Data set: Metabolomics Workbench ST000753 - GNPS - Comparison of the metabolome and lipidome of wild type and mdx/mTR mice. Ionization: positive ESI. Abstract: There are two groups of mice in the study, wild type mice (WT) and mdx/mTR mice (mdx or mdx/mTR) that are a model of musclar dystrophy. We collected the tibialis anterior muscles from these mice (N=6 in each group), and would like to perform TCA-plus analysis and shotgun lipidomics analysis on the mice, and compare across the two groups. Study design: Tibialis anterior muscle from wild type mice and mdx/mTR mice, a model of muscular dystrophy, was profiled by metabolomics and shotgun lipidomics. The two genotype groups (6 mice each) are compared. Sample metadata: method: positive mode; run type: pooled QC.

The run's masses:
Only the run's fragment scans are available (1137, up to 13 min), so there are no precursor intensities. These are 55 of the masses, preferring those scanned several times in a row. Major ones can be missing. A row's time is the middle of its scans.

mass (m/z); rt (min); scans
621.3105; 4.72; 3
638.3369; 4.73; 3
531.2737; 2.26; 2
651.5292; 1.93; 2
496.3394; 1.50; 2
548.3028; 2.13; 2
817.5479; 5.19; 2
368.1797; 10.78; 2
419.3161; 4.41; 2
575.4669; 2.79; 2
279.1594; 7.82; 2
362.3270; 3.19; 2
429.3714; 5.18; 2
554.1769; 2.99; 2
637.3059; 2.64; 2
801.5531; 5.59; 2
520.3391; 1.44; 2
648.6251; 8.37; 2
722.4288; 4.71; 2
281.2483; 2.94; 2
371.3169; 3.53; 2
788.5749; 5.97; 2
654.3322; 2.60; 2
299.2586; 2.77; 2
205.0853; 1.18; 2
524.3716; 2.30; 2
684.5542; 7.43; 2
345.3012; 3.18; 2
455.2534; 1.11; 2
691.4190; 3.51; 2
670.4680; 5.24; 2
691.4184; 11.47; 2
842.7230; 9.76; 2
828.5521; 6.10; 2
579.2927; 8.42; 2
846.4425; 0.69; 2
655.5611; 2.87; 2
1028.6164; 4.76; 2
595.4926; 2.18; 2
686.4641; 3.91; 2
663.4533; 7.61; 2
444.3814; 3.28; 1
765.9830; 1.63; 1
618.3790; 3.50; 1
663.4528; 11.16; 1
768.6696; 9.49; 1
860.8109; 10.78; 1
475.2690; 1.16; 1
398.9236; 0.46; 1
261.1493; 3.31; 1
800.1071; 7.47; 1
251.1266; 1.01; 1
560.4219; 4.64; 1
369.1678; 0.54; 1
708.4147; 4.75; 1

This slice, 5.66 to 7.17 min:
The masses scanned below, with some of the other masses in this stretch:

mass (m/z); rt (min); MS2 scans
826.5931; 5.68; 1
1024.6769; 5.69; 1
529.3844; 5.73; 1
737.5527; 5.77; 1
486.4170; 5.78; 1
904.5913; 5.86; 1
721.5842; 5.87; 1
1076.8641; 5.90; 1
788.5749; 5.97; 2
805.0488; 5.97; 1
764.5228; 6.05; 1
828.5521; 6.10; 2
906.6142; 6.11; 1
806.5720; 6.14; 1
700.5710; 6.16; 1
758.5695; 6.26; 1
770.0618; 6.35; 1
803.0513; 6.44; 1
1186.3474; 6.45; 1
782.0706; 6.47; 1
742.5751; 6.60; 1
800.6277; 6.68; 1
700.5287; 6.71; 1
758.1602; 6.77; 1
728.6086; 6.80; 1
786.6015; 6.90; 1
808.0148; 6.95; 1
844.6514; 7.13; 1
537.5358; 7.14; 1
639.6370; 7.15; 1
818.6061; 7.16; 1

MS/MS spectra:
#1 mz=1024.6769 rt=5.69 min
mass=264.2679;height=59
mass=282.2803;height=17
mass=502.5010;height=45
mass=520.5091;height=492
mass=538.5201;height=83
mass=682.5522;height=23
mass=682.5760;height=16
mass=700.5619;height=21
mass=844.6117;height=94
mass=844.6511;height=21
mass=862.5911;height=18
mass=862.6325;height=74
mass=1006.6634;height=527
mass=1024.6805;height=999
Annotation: Ion C52H98NO18+, likely [M+H]+ of C52H97NO18; structure open.
Peak formulas, by exact mass:
- m/z 264.2679 C18H34N+
- m/z 502.5010 C34H64NO+
- m/z 1006.6634 C52H96NO17+ (loss of H2O)
- m/z 1024.6805 precursor
Structure candidates for C52H97NO18 [M+H]+, most likely first:
- CCCCCCCCCCCCCC=CC(O)C(COC1OC(CO)C(OC2OC(CO)C(OC3OC(CO)C(O)C(O)C3O)C(O)C2O)C(O)C1O)NC(=O)CCCCCCCCCCCCCCC 27%
- iGb3Cer d18:1/16:0, CCCCCCCCCCCCCC=CC(O)C(COC1OC(CO)C(OC2OC(CO)C(O)C(OC3OC(CO)C(O)C(O)C3O)C2O)C(O)C1O)NC(=O)CCCCCCCCCCCCCCC 7%
- CCCCCCCCCCCCCC=CC(O)C(COC1OC(COC2OC(COC3OC(CO)C(O)C(O)C3O)C(O)C(O)C2O)C(O)C(O)C1O)NC(=O)CCCCCCCCCCCCCCC 4%
- something else 62%

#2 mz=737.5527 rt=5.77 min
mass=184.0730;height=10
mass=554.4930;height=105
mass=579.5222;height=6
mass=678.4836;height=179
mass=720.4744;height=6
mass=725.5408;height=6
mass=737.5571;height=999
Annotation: Probably SM 35:2;O2, C40H79N2O6P, as [M+Na]+.
Peak formulas, by exact mass:
- m/z 678.4836 C37H70NNaO6P+ (loss of C3H9N)
- m/z 737.5571 precursor

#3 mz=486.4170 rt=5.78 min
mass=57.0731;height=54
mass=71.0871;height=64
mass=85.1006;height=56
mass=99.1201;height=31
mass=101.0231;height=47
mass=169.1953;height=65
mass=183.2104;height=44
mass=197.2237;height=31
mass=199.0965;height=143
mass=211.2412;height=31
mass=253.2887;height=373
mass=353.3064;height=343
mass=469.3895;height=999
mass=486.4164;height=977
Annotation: Ion C28H56NO5+, likely [M+NH4]+ of C28H52O5; structure open.
Peak formulas, by exact mass:
- m/z 85.1006 C6H13+
- m/z 101.0231 C4H5O3+
- m/z 169.1953 C12H25+
- m/z 183.2104 C13H27+
- m/z 199.0965 C10H15O4+
- m/z 253.2887 C18H37+
- m/z 353.3064 C22H41O3+ (loss of C6H15NO2)
- m/z 469.3895 C28H53O5+ (loss of NH3)
- m/z 486.4164 precursor

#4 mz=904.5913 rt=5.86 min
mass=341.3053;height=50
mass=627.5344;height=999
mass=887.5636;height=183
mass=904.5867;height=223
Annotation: Ion C47H87NO13P+, likely [M+NH4]+ of C47H83O13P; structure open.
Peak formulas, by exact mass:
- m/z 341.3053 C21H41O3+
- m/z 627.5344 C41H71O4+
- m/z 887.5636 C47H84O13P+ (loss of NH3)
- m/z 904.5867 precursor

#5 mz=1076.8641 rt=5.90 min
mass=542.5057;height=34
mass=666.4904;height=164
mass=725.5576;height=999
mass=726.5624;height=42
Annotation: Best ion formula, uncertain: C71H114NO6+.
Peak formulas, by exact mass:
- m/z 666.4904 C45H64NO3+
- m/z 725.5576 C45H75NO6+•

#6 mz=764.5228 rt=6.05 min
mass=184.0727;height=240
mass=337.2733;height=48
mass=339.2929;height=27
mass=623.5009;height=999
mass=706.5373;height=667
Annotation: Ion formula C43H75NO8P+; adduct and structure open.

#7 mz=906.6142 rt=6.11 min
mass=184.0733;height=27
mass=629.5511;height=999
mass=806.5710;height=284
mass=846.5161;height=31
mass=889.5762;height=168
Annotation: Best ion formula, uncertain: C47H89NO13P+. Likely class: Glycerophospholipids.
Peak formulas, by exact mass:
- m/z 629.5511 C41H73O4+
- m/z 889.5762 C47H86O13P+ (loss of NH3)

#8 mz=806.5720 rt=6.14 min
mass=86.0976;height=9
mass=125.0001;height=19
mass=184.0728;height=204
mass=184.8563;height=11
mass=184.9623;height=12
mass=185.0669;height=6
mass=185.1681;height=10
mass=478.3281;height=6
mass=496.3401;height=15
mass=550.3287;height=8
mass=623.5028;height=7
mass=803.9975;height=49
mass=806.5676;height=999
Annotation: phosphatidylcholine; PC 38:6; C46H80NO8P; [M+H]+. Only the total of carbons and double bonds is known.
Peak formulas, by exact mass:
- m/z 125.0001 C2H6O4P+
- m/z 184.0728 C5H15NO4P+
- m/z 806.5676 precursor

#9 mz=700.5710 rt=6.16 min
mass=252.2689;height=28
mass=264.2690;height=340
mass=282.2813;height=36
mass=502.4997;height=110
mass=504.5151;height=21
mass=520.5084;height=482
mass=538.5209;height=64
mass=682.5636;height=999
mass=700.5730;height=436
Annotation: Fragments are those of a hexosylceramide. Mass fits HexCer 18:1;O2/16:0, C40H77NO8, as [M+H]+.
Peak formulas, by exact mass:
- m/z 264.2690 C18H34N+
- m/z 502.4997 C34H64NO+ (loss of C6H14O7)
- m/z 520.5084 C34H66NO2+ (loss of C6H12O6)
- m/z 538.5209 C34H68NO3+ (loss of C6H10O5)
- m/z 682.5636 C40H76NO7+ (loss of H2O)
- m/z 700.5730 precursor

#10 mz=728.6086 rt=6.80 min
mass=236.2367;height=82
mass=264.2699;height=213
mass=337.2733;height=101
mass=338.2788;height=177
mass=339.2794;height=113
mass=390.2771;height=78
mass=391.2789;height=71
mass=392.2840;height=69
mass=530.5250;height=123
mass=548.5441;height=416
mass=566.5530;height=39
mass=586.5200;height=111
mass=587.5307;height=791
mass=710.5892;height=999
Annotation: Best ion formula, uncertain: C42H82NO8+. This scan alone may not settle the call.

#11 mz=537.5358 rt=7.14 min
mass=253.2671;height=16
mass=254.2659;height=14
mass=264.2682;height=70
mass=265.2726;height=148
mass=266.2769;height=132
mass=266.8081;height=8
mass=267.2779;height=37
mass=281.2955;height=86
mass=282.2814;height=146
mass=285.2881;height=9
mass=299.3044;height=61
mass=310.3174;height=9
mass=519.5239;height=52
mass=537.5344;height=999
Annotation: Ion C34H69N2O2+, likely [M+H]+ of C34H68N2O2; structure open.

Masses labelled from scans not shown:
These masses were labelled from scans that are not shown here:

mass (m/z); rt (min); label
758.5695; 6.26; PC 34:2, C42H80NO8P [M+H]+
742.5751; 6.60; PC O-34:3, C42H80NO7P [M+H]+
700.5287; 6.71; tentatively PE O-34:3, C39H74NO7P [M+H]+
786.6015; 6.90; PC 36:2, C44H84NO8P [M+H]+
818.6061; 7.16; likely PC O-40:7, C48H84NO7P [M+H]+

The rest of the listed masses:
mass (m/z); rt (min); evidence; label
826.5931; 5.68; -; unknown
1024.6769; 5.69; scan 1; probably C52H97NO18 [M+H]+
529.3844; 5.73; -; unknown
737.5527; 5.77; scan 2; likely SM 35:2;O2, C40H79N2O6P [M+Na]+
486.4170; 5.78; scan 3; probably C28H52O5 [M+NH4]+
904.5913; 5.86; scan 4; probably C47H83O13P [M+NH4]+
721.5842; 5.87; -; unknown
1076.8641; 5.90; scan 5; tentatively C71H114NO6+
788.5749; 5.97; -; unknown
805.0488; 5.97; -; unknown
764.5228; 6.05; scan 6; probably C43H75NO8P+
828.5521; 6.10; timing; probably [M+Na]+ of the molecule that gives 806.5720 (PC 38:6)
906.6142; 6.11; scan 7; tentatively C47H89NO13P+
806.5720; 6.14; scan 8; PC 38:6, C46H80NO8P [M+H]+
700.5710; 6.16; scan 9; HexCer 18:1;O2/16:0, C40H77NO8 [M+H]+
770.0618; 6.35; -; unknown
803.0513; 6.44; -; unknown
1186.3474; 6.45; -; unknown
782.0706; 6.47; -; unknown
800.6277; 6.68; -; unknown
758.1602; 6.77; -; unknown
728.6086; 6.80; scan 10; tentatively C42H82NO8+
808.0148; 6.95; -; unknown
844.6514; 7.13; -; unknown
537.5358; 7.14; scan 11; probably C34H68N2O2 [M+H]+
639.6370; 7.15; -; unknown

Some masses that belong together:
- At 6.14 min, 2 masses probably come from one molecule, PC 38:6 (C46H80NO8P): 806.5720 [M+H]+ and 828.5521 [M+Na]+.